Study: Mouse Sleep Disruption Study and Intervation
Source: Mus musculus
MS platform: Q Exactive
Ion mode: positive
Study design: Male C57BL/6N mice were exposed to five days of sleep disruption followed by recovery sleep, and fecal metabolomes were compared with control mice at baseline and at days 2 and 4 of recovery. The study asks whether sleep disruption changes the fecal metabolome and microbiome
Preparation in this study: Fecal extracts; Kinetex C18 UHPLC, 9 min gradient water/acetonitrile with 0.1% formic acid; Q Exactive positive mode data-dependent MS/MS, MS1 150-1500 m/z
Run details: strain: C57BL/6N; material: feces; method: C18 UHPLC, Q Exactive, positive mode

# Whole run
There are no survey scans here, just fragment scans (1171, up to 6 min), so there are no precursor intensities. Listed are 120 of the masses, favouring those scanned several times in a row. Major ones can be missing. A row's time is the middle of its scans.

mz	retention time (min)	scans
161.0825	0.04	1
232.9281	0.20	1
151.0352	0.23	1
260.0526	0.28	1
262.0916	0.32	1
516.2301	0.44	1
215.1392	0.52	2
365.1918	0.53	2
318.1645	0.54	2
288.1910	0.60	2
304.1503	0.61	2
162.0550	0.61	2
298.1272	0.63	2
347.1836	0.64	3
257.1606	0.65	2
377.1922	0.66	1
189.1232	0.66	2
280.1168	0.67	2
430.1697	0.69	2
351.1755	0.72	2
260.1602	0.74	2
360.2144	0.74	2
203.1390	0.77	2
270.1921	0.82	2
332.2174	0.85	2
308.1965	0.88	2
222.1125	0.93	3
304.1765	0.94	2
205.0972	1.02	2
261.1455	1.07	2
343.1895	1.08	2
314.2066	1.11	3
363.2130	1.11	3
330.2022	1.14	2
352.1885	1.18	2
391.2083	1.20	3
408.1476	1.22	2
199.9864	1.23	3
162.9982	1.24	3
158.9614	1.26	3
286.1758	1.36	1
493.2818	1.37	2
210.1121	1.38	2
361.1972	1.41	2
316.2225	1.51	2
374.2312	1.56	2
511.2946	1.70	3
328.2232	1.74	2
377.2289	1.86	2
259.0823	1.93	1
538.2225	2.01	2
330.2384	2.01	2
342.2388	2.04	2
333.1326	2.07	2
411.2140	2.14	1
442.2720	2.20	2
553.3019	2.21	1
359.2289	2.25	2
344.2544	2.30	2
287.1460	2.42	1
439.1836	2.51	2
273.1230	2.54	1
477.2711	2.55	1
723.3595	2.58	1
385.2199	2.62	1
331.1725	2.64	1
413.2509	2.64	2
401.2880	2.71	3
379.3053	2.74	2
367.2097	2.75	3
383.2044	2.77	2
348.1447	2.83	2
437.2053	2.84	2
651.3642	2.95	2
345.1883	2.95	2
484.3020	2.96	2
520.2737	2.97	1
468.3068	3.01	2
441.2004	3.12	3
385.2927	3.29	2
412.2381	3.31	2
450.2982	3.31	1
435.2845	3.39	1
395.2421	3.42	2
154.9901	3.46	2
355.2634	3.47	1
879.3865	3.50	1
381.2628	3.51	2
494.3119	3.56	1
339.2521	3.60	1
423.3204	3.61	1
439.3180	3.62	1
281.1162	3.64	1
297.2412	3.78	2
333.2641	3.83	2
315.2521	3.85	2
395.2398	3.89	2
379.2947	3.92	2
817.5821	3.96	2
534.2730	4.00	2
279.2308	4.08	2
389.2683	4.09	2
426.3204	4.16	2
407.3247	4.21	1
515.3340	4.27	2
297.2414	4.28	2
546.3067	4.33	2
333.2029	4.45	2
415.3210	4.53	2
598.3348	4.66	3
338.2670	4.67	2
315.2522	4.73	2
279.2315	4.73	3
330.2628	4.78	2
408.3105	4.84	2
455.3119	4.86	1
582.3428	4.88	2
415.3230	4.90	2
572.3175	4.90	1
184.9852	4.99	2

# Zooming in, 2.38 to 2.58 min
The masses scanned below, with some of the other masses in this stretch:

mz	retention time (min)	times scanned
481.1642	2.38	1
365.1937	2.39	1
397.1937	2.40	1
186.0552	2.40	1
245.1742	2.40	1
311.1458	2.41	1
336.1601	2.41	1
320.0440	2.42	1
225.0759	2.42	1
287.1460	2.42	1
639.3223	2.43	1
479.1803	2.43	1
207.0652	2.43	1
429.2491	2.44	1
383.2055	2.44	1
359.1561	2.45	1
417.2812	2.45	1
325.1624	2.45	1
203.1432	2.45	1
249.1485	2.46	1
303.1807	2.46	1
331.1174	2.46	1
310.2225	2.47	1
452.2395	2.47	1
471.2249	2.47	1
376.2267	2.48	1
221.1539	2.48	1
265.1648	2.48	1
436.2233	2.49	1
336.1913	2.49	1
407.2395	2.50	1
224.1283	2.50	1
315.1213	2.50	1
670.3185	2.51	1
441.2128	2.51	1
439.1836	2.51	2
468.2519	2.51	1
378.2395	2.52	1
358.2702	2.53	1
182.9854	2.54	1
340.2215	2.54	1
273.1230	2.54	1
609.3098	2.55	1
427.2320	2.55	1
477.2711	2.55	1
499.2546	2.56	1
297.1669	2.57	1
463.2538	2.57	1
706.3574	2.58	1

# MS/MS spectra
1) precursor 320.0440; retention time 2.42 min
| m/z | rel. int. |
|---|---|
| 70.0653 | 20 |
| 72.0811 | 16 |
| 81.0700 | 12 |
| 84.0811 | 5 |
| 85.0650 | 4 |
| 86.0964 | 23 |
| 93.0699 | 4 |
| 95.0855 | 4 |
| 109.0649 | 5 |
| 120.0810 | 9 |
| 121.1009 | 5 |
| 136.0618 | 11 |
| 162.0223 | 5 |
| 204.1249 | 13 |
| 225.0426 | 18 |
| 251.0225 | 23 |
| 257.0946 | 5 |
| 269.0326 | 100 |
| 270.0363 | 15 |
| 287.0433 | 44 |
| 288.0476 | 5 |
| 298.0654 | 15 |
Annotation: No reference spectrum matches. Formula candidates: C11H14NO8S+ 0.36. By mass alone: 120.0810 C8H10N+, 86.0964 C5H12N+, 81.0700 C6H9+, 72.0811 C4H10N+, 70.0653 C4H8N+.

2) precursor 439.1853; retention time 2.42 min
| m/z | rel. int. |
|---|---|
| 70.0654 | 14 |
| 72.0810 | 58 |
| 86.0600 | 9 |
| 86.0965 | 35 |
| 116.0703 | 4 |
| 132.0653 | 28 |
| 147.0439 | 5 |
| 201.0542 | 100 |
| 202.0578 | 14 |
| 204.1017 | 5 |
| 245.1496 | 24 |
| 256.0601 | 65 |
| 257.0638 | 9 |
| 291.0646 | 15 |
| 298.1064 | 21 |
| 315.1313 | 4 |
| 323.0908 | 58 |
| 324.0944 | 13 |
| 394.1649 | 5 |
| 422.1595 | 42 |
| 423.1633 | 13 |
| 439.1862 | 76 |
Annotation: Ion C24H27N2O6+, likely [M+H]+ of C24H26N2O6; structure open.
Assigned peaks:
  439.1862: precursor
  422.1595: C24H24NO6+ (loss of NH3)
  394.1649: C23H24NO5+ (loss of CH3NO)
  323.0908: C19H15O5+
  315.1313: C17H19N2O4+
  298.1064: C17H16NO4+
  291.0646: C18H11O4+
  256.0601: C14H10NO4+
  204.1017: C12H14NO2+
  201.0542: C12H9O3+
  147.0439: C9H7O2+
  132.0653: C5H10NO3+
  116.0703: C5H10NO2+
  86.0965: C5H12N+
  86.0600: C4H8NO+
  72.0810: C4H10N+
  70.0654: C4H8N+

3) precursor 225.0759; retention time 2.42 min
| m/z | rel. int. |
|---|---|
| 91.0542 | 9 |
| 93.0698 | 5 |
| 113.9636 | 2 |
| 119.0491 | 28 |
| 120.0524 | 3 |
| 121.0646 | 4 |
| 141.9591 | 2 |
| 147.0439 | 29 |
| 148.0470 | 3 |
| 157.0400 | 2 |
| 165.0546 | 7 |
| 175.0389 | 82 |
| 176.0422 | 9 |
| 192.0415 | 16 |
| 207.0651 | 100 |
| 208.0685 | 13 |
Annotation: Sinapic acid, C11H12O5, [M+H]+, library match (level 2). SMILES COc1cc(C=CC(=O)O)cc(OC)c1O.
Assigned peaks:
  207.0651: C11H11O4+ (loss of H2O)
  175.0389: C10H7O3+
  165.0546: C9H9O3+ (loss of C2H4O2)
  147.0439: C9H7O2+ coumaroyl acylium
  119.0491: C8H7O+
  93.0698: C7H9+
  91.0542: C7H7+ benzyl/tropylium

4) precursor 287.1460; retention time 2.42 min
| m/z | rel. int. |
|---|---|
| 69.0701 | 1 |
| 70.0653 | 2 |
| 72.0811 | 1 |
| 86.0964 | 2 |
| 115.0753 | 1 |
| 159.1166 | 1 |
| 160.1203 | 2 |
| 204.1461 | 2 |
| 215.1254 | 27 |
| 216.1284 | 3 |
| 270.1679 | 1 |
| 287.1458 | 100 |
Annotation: Ion C12H24NaO6+, likely [M+Na]+ of C12H24O6; structure open. Likely class: Carboxylic acids and derivatives.
Assigned peaks:
  287.1458: precursor
  215.1254: C9H20NaO4+ (loss of C3H4O2)
Structure candidates for C12H24O6 [M+Na]+, most likely first:
  3-[2-[2-(2-propoxyethoxy)ethoxy]ethoxy]propanoic acid, CCCOCCOCCOCCOCCC(=O)O: 0.41
  CC(O)COC(C)COC(C)COC(C)C(=O)O (in silico): 0.04
  none of these: 0.55

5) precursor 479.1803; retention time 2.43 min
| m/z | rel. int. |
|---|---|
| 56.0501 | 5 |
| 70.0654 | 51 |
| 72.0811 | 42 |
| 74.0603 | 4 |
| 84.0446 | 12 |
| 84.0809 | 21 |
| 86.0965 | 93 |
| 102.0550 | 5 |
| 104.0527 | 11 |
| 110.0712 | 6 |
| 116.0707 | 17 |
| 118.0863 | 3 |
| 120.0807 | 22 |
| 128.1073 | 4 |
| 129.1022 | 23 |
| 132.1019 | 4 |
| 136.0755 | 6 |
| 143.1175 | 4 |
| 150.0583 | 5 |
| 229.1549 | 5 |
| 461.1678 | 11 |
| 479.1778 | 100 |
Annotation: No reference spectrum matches. Formula candidates: C26H27N2O7+ 0.42; C18H31N4O9S+ 0.15. Precursor loses H2O to 461.1678. By mass alone: 120.0807 C8H10N+, 116.0707 C5H10NO2+, 102.0550 C4H8NO2+, 86.0965 C5H12N+, 84.0809 C5H10N+, 84.0446 C4H6NO+, 72.0811 C4H10N+, 70.0654 C4H8N+, 56.0501 C3H6N+.

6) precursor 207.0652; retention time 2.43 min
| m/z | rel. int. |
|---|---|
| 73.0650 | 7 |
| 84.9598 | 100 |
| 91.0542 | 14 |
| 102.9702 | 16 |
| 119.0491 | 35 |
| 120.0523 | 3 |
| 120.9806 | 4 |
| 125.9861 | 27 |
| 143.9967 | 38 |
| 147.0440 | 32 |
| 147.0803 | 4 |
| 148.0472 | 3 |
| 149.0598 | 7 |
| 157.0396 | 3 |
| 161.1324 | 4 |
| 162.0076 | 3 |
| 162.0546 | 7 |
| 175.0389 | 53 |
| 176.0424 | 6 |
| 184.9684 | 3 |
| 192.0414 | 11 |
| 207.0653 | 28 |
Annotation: Comes out with scan 3, and together they fit one molecule, C11H12O5, as [M+H]+ there and [M+H-H2O]+ here. Tentatively Sinapic acid, COc1cc(C=CC(=O)O)cc(OC)c1O (C11H12O5, [M+H-H2O]+). Much of the strong signal is not assigned to this ion.

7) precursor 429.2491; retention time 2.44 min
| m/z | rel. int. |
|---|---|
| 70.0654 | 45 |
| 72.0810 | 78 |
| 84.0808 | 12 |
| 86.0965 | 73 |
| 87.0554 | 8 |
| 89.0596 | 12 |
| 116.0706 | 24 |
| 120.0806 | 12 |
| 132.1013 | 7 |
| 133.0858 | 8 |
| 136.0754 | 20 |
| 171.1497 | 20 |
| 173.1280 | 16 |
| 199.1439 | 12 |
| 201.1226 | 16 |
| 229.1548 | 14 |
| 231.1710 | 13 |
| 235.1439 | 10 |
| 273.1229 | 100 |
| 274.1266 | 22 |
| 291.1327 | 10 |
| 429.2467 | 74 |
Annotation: Best ion formula, uncertain: C23H33N4O4+. This ion alone may not settle the call.
Assigned peaks:
  429.2467: precursor
  291.1327: C15H19N2O4+
  273.1229: C15H17N2O3+
  235.1439: C13H19N2O2+
  231.1710: C11H23N2O3+
  229.1548: C11H21N2O3+
  201.1226: C9H17N2O3+
  199.1439: C10H19N2O2+
  173.1280: C8H17N2O2+
  171.1497: C9H19N2O+
  136.0754: C8H10NO+
  132.1013: C6H14NO2+
  120.0806: C8H10N+
  116.0706: C5H10NO2+
  87.0554: C3H7N2O+
  86.0965: C5H12N+
  84.0808: C5H10N+
  72.0810: C4H10N+
  70.0654: C4H8N+

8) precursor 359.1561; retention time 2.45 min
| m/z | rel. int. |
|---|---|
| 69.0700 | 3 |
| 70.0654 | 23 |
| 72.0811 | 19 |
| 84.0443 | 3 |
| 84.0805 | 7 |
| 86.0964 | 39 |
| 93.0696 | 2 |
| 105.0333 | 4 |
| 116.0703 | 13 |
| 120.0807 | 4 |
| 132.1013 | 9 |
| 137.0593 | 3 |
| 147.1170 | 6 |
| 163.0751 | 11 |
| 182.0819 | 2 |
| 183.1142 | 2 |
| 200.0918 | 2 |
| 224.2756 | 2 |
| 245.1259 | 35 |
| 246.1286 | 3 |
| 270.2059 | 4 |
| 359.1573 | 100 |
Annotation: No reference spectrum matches. Formula: undetermined. By mass alone: 147.1170 C11H15+, 120.0807 C8H10N+, 116.0703 C5H10NO2+, 93.0696 C7H9+, 86.0964 C5H12N+, 84.0805 C5H10N+, 84.0443 C4H6NO+, 72.0811 C4H10N+, 70.0654 C4H8N+, 69.0700 C5H9+.

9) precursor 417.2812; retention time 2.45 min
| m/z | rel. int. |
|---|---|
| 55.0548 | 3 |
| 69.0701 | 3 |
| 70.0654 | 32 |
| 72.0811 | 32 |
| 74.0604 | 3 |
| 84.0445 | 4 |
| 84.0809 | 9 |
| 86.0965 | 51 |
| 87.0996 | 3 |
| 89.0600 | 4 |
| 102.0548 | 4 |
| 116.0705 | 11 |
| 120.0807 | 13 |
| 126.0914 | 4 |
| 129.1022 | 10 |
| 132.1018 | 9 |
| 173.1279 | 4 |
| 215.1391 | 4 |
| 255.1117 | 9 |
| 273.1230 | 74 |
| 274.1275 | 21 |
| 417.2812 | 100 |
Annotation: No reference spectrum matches. Formula: undetermined. By mass alone: 120.0807 C8H10N+, 116.0705 C5H10NO2+, 102.0548 C4H8NO2+, 86.0965 C5H12N+, 84.0809 C5H10N+, 84.0445 C4H6NO+, 72.0811 C4H10N+, 70.0654 C4H8N+.

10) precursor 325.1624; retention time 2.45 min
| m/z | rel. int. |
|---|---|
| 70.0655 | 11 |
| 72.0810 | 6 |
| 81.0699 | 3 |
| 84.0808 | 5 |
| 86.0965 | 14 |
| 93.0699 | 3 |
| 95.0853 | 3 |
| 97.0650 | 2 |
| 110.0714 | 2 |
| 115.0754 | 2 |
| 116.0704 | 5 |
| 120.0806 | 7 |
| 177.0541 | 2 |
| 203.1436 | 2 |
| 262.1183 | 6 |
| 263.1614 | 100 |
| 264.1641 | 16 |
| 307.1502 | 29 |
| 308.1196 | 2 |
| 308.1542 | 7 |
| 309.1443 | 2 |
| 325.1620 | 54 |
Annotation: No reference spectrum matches. Formula candidates: C12H25N2O8+ 0.08. By mass alone: 120.0806 C8H10N+, 86.0965 C5H12N+, 84.0808 C5H10N+, 72.0810 C4H10N+, 70.0655 C4H8N+.

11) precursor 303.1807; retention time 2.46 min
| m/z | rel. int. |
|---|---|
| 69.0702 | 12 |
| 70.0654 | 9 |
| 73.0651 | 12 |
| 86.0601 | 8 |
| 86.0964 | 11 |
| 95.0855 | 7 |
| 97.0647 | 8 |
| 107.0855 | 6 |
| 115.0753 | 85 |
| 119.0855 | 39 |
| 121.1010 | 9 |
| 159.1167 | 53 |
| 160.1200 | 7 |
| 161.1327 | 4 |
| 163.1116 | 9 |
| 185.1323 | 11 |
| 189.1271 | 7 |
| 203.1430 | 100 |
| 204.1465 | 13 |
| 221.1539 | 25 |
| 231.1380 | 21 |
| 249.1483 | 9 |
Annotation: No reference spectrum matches. Formula candidates: C16H23N4O2+ 0.39. By mass alone: 159.1167 C12H15+, 121.1010 C9H13+, 119.0855 C9H11+, 107.0855 C8H11+, 95.0855 C7H11+, 86.0964 C5H12N+, 86.0601 C4H8NO+, 70.0654 C4H8N+, 69.0702 C5H9+.

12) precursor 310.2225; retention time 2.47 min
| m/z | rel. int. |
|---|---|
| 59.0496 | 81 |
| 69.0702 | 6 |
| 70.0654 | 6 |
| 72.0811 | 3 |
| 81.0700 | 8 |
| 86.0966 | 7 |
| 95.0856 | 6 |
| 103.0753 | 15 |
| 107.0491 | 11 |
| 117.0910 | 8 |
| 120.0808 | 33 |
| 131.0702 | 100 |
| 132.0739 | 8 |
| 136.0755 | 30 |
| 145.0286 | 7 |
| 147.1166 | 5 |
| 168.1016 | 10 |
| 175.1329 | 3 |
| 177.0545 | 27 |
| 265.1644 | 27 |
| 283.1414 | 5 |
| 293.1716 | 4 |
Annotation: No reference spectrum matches. Formula candidates: C14H32NO6+ 0.42. Precursor loses C2H7N to 265.1644. By mass alone: 120.0808 C8H10N+, 95.0856 C7H11+, 86.0966 C5H12N+, 81.0700 C6H9+, 70.0654 C4H8N+, 69.0702 C5H9+, 59.0496 C3H7O+.

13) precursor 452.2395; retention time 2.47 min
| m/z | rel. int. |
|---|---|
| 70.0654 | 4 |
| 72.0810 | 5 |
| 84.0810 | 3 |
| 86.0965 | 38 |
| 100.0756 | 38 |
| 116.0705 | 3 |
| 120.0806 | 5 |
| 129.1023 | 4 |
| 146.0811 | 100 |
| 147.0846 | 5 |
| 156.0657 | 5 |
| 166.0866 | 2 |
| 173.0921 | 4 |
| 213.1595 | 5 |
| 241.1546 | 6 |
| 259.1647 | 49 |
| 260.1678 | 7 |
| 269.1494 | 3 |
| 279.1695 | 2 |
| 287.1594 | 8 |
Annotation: Ion C22H34N3O7+, likely [M+H]+ of C22H33N3O7; structure open.
Assigned peaks:
  287.1594: C13H23N2O5+
  259.1647: C12H23N2O4+
  241.1546: C12H21N2O3+
  213.1595: C11H21N2O2+
  156.0657: C7H10NO3+
  146.0811: C6H12NO3+
  120.0806: C8H10N+
  100.0756: C5H10NO+
  86.0965: C5H12N+
  72.0810: C4H10N+
  70.0654: C4H8N+

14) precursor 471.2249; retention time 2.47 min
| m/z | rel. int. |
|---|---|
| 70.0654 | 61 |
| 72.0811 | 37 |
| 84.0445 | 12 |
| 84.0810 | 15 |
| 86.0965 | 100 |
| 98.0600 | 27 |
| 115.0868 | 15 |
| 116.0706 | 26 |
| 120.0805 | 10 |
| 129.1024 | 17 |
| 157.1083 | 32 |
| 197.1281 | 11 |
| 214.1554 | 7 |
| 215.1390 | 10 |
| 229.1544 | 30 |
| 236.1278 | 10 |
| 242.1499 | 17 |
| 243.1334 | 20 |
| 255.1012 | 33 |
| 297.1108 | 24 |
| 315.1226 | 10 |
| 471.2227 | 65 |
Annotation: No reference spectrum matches. Formula: undetermined. By mass alone: 120.0805 C8H10N+, 116.0706 C5H10NO2+, 115.0868 C5H11N2O+, 86.0965 C5H12N+, 84.0810 C5H10N+, 84.0445 C4H6NO+, 72.0811 C4H10N+, 70.0654 C4H8N+.

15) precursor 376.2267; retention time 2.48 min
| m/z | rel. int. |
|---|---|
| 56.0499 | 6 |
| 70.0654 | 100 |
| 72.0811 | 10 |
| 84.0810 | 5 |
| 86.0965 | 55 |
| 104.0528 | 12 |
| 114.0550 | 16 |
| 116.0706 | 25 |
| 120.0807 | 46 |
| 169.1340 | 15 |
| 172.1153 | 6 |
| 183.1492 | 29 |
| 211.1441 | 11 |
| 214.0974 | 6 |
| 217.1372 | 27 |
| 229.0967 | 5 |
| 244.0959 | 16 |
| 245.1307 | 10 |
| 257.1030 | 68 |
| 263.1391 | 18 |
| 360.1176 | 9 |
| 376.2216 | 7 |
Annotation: Ion C20H30N3O4+, likely [M+H]+ of C20H29N3O4; structure open.
Assigned peaks:
  376.2216: precursor
  263.1391: C14H19N2O3+
  245.1307: C19H17+
  244.0959: C14H14NO3+
  229.0967: C13H13N2O2+
  214.0974: C12H12N3O+
  211.1441: C11H19N2O2+
  183.1492: C10H19N2O+
  169.1340: C9H17N2O+
  120.0807: C8H10N+
  116.0706: C5H10NO2+
  114.0550: C5H8NO2+
  86.0965: C5H12N+
  84.0810: C5H10N+
  72.0811: C4H10N+
  70.0654: C4H8N+
  56.0499: C3H6N+

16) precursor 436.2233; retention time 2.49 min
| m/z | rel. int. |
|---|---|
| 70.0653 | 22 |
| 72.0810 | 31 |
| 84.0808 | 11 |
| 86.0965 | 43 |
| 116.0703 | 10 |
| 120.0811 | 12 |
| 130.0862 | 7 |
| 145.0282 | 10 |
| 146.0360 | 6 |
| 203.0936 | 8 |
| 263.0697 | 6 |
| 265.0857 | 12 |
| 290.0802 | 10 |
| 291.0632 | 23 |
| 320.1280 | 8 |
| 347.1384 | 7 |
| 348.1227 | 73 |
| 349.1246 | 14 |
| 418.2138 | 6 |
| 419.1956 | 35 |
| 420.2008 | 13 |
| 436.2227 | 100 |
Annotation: Ion C25H30N3O4+, likely [M+H]+ of C25H29N3O4; structure open.
Assigned peaks:
  436.2227: precursor
  419.1956: C25H27N2O4+ (loss of NH3)
  418.2138: C25H28N3O3+ (loss of H2O)
  348.1227: C21H18NO4+ (loss of C4H12N2)
  347.1384: C21H19N2O3+ (loss of C4H11NO)
  320.1280: C20H18NO3+
  290.0802: C18H12NO3+
  265.0857: C17H13O3+
  263.0697: C17H11O3+
  145.0282: C9H5O2+
  130.0862: C6H12NO2+
  120.0811: C8H10N+
  116.0703: C5H10NO2+
  86.0965: C5H12N+
  84.0808: C5H10N+
  72.0810: C4H10N+
  70.0653: C4H8N+
Structure candidates for C25H29N3O4 [M+H]+, most likely first:
  Cadabicine, O=C1C=Cc2ccc(O)c(c2)Oc2ccc(cc2)C=CC(=O)NCCCNCCCCN1: 0.22
  O=C1C=Cc2ccc(cc2)Oc2cc(ccc2O)C=CC(=O)NCCCNCCCCN1 (in silico): 0.06
  none of these: 0.72

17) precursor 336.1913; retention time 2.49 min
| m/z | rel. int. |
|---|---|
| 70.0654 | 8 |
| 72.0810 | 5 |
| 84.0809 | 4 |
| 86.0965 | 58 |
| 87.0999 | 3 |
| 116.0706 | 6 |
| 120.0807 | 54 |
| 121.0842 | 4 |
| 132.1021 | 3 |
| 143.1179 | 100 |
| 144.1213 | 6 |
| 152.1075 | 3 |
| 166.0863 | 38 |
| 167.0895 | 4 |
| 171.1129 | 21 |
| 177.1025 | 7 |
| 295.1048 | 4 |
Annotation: Tentatively Gly-Leu-Phe, CC(C)CC(NC(=O)CN)C(=O)NC(Cc1ccccc1)C(=O)O or a related isomer (C17H25N3O4, [M+H]+).
Assigned peaks:
  177.1025: C10H13N2O+
  171.1129: C8H15N2O2+
  166.0863: C9H12NO2+
  143.1179: C7H15N2O+
  120.0807: C8H10N+
  116.0706: C5H10NO2+
  86.0965: C5H12N+
  72.0810: C4H10N+
  70.0654: C4H8N+
Structure candidates for C17H25N3O4 [M+H]+, most likely first:
  Gly-Leu-Phe, CC(C)CC(NC(=O)CN)C(=O)NC(Cc1ccccc1)C(=O)O: 0.29
  Gly-Phe-Leu, CC(C)CC(NC(=O)C(Cc1ccccc1)NC(=O)CN)C(=O)O: 0.05
  Gly-Phe-Ile, CCC(C)C(NC(=O)C(Cc1ccccc1)NC(=O)CN)C(=O)O: 0.05
  Gly-Ile-Phe, CCC(C)C(NC(=O)CN)C(=O)NC(Cc1ccccc1)C(=O)O: 0.05
  none of these: 0.56

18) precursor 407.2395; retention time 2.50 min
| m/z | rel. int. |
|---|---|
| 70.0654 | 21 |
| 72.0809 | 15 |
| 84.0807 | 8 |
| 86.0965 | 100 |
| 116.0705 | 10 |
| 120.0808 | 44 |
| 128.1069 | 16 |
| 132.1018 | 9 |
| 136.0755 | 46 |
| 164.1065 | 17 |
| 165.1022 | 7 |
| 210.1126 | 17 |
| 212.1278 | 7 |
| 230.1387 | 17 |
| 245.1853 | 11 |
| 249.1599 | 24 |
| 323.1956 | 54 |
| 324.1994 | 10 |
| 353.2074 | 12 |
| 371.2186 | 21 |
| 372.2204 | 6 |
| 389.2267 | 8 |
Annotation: Best ion formula, uncertain: C18H35N2O8+.
Assigned peaks:
  389.2267: C18H33N2O7+ (loss of H2O)
  371.2186: C18H31N2O6+ (loss of 2 H2O)
  353.2074: C18H29N2O5+ (loss of 3 H2O)
  323.1956: C17H27N2O4+
  245.1853: C12H25N2O3+
  230.1387: C11H20NO4+
  212.1278: C11H18NO3+
  210.1126: C11H16NO3+
  165.1022: C9H13N2O+
  164.1065: C10H14NO+
  136.0755: C8H10NO+
  132.1018: C6H14NO2+
  128.1069: C7H14NO+
  120.0808: C8H10N+
  116.0705: C5H10NO2+
  86.0965: C5H12N+
  84.0807: C5H10N+
  72.0809: C4H10N+
  70.0654: C4H8N+

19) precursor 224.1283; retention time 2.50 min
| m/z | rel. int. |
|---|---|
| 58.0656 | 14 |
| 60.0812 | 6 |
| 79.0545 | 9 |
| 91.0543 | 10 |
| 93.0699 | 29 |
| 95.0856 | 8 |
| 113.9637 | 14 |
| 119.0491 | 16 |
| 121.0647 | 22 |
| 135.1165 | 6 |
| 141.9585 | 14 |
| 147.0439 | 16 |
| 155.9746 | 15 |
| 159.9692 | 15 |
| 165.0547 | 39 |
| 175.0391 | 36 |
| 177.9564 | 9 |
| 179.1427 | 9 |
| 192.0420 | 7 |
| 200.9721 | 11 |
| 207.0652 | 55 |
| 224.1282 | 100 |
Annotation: Best ion formula, uncertain: C12H18NO3+.

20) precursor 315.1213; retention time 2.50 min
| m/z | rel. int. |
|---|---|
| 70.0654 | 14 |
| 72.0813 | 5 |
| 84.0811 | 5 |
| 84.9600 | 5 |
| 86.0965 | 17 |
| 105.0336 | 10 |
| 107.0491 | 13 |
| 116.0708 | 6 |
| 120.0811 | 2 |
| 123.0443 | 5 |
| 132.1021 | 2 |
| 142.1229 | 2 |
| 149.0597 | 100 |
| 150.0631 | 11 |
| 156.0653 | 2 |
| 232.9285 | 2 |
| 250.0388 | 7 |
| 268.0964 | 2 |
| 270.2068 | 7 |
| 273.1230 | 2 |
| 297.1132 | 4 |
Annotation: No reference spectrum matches. Formula: undetermined. By mass alone: 116.0708 C5H10NO2+, 86.0965 C5H12N+, 72.0813 C4H10N+, 70.0654 C4H8N+.

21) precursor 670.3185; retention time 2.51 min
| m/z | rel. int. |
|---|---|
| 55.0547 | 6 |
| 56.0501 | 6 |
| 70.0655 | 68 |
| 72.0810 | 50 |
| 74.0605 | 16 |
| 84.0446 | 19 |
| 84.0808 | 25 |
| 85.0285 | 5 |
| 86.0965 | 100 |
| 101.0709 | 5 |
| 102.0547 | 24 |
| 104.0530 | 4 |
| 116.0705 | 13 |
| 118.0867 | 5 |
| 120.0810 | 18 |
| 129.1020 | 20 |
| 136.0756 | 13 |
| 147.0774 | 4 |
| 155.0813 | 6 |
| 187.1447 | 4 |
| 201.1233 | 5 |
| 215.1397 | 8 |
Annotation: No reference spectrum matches. Formula: undetermined. By mass alone: 120.0810 C8H10N+, 116.0705 C5H10NO2+, 102.0547 C4H8NO2+, 86.0965 C5H12N+, 84.0808 C5H10N+, 84.0446 C4H6NO+, 74.0605 C3H8NO+, 72.0810 C4H10N+, 70.0655 C4H8N+, 56.0501 C3H6N+, 55.0547 C4H7+.

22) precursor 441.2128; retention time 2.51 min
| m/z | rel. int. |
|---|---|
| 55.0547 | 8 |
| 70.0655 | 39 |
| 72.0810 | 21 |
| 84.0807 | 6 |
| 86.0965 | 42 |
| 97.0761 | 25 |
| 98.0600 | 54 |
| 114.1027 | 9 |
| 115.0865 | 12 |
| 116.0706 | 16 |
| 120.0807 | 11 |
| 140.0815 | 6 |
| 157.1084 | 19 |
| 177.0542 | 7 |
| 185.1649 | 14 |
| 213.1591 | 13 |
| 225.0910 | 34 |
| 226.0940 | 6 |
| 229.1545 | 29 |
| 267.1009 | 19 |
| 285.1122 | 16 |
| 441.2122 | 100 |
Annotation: Ion C23H29N4O5+, likely [M+H]+ of C23H28N4O5; structure open.
Assigned peaks:
  441.2122: precursor
  285.1122: C17H17O4+
  267.1009: C17H15O3+
  229.1545: C11H21N2O3+
  225.0910: C15H13O2+
  213.1591: C11H21N2O2+
  185.1649: C10H21N2O+
  177.0542: C10H9O3+
  157.1084: C6H13N4O+
  140.0815: C6H10N3O+
  120.0807: C8H10N+
  116.0706: C5H10NO2+
  115.0865: C5H11N2O+
  114.1027: C5H12N3+
  98.0600: C5H8NO+
  97.0761: C5H9N2+
  86.0965: C5H12N+
  84.0807: C5H10N+
  72.0810: C4H10N+
  70.0655: C4H8N+
  55.0547: C4H7+
Structure candidates for C23H28N4O5 [M+H]+, most likely first:
  N=C(N)NCCCCNC(=O)C1c2cc(CCC(=O)O)ccc2OC1c1ccc(O)cc1 (in silico): 0.13
  N=C(N)NCCCCNC(=O)C1C(c2ccc(O)cc2)C(C(=O)O)C1c1ccc(O)cc1 (in silico): 0.03
  none of these: 0.84

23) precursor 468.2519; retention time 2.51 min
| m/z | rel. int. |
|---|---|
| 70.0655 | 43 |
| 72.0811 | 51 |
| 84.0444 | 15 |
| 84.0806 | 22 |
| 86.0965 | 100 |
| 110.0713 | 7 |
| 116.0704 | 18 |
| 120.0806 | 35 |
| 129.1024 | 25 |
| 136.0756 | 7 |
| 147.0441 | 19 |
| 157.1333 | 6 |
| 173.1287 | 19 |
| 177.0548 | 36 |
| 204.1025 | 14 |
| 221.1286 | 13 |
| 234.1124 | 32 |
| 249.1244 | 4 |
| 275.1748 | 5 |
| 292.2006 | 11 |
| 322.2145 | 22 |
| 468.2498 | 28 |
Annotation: Tentatively COc1cc(C=CC(=O)N(CCCCN)CCCNC(=O)C=Cc2ccc(O)cc2)ccc1O or a related isomer (C26H33N3O5, [M+H]+). Likely class: Cinnamic acids and derivatives.
Assigned peaks:
  468.2498: precursor
  292.2006: C16H26N3O2+
  275.1748: C16H23N2O2+
  249.1244: C13H17N2O3+
  234.1124: C13H16NO3+
  221.1286: C12H17N2O2+
  204.1025: C12H14NO2+
  177.0548: C10H9O3+
  173.1287: C8H17N2O2+
  157.1333: C8H17N2O+
  147.0441: C9H7O2+
  136.0756: C8H10NO+
  129.1024: C6H13N2O+
  120.0806: C8H10N+
  116.0704: C5H10NO2+
  110.0713: C5H8N3+
  86.0965: C5H12N+
  84.0806: C5H10N+
  84.0444: C4H6NO+
  72.0811: C4H10N+
  70.0655: C4H8N+
Structure candidates for C26H33N3O5 [M+H]+, most likely first:
  COc1cc(C=CC(=O)N(CCCCN)CCCNC(=O)C=Cc2ccc(O)cc2)ccc1O: 0.08
  COc1cc(C=CC(=O)NCCCCNCCCNC(=O)C=Cc2ccc(O)cc2)ccc1O: 0.07
  COc1cc(C=CC(=O)NCCCN(CCCCN)C(=O)C=Cc2ccc(O)cc2)ccc1O: 0.06
  COc1cc(C=CC(=O)NCCCNCCCCNC(=O)C=Cc2ccc(O)cc2)ccc1O: 0.06
  none of these: 0.73

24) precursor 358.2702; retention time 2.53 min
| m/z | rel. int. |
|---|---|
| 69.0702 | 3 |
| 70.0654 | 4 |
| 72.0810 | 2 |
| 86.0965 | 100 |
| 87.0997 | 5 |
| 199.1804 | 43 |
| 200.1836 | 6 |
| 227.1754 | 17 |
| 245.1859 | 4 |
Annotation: Ion C18H36N3O4+, likely [M+H]+ of C18H35N3O4; structure open.
Assigned peaks:
  227.1754: C12H23N2O2+
  199.1804: C11H23N2O+
  86.0965: C5H12N+
  70.0654: C4H8N+
Structure candidates for C18H35N3O4 [M+H]+, most likely first:
  Leu-leu-leu, CC(C)CC(N)C(=O)NC(CC(C)C)C(=O)NC(CC(C)C)C(=O)O: 0.15
  Ile-Ile-Ile, CCC(C)C(N)C(=O)NC(C(=O)NC(C(=O)O)C(C)CC)C(C)CC: 0.04
  none of these: 0.81

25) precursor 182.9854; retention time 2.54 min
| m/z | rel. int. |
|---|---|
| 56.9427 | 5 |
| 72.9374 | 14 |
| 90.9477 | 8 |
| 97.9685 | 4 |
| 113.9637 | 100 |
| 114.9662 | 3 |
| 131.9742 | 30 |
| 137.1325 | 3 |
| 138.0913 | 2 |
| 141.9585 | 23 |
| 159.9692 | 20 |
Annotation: Likely inorganic or metal-containing ion.

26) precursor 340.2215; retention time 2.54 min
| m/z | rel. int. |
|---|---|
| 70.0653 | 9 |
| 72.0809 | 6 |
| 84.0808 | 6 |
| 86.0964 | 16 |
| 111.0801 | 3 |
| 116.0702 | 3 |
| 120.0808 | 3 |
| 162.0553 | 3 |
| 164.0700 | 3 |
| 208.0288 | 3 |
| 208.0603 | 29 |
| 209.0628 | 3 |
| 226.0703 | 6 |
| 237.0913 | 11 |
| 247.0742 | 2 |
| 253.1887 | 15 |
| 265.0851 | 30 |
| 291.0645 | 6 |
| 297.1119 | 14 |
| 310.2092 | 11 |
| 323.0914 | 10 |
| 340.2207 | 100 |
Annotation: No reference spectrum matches. Formula: undetermined. By mass alone: 120.0808 C8H10N+, 116.0702 C5H10NO2+, 86.0964 C5H12N+, 84.0808 C5H10N+, 72.0809 C4H10N+, 70.0653 C4H8N+.

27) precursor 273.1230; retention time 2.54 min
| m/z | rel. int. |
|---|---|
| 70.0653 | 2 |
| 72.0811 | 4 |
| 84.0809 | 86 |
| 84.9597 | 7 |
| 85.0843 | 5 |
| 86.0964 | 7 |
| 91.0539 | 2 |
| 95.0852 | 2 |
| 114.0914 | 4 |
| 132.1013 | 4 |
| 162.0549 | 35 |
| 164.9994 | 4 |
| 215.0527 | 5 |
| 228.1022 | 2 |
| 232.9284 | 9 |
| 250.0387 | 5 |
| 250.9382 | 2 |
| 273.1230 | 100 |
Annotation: Best ion formula, uncertain: C15H17N2O3+.
Assigned peaks:
  273.1230: precursor
  162.0549: C9H8NO2+
  114.0914: C6H12NO+
  86.0964: C5H12N+
  84.0809: C5H10N+
  72.0811: C4H10N+

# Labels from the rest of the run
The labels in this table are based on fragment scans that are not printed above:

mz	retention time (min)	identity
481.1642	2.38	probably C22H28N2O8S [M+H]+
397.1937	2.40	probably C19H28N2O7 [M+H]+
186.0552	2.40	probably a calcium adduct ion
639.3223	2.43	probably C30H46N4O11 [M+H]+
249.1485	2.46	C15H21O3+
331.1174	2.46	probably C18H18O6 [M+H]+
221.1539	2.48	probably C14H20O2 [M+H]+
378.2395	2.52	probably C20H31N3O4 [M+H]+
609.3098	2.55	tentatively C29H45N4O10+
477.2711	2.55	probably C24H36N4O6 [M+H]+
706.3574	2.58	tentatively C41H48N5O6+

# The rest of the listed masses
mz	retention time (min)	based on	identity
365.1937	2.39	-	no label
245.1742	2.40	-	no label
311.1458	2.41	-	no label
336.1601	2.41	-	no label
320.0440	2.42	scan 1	no label
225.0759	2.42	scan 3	putatively Sinapic acid, C11H12O5 [M+H]+
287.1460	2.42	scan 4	probably C12H24O6 [M+Na]+
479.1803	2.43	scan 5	no label
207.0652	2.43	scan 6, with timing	probably [M+H-H2O]+ of the molecule that gives 225.0759 (putatively Sinapic acid)
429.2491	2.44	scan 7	tentatively C23H33N4O4+
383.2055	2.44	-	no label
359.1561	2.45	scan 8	no label
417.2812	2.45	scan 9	no label
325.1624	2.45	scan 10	no label
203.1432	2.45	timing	probably [M+H-H2O]+ of the molecule that gives 221.1539 (C14H20O2)
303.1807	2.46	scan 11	no label
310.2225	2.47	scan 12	no label
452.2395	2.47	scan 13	probably C22H33N3O7 [M+H]+
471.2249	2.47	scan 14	no label
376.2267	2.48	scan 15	probably C20H29N3O4 [M+H]+
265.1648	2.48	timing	probably [M+H]+ of the molecule that gives 287.1460 (C12H24O6)
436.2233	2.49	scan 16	probably C25H29N3O4 [M+H]+
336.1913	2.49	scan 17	tentatively Gly-Leu-Phe or an isomer, C17H25N3O4 [M+H]+
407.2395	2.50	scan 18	tentatively C18H35N2O8+
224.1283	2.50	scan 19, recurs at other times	tentatively C12H18NO3+ (perhaps background, or a peak's tail)
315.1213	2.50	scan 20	no label
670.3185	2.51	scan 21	no label
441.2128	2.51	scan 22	probably C23H28N4O5 [M+H]+
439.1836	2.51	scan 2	probably C24H26N2O6 [M+H]+
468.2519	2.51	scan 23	tentatively COc1cc(C=CC(=O)N(CCCCN)CCCNC(=O)C=Cc2ccc(O)cc2)ccc1O or an isomer, C26H33N3O5 [M+H]+
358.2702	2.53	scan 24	probably C18H35N3O4 [M+H]+
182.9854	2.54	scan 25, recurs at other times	probably an inorganic or metal-containing ion (perhaps background, or a peak's tail)
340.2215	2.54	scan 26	no label
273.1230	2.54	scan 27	tentatively C15H17N2O3+
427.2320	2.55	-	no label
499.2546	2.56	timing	probably [M+Na]+ of the molecule that gives 477.2711 (C24H36N4O6)
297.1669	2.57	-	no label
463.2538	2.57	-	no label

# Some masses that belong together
- At 2.42 min, 2 masses probably come from one molecule, putatively Sinapic acid (C11H12O5): 225.0759 [M+H]+ and 207.0652 [M+H-H2O]+.
- At 2.42 min, 2 masses probably come from one molecule, C12H24O6: 287.1460 [M+Na]+ and 265.1648 [M+H]+.
- At 2.48 min, 2 masses probably come from one molecule, C14H20O2: 221.1539 [M+H]+ and 203.1432 [M+H-H2O]+.
- At 2.55 min, 2 masses probably come from one molecule, C24H36N4O6: 477.2711 [M+H]+ and 499.2546 [M+Na]+.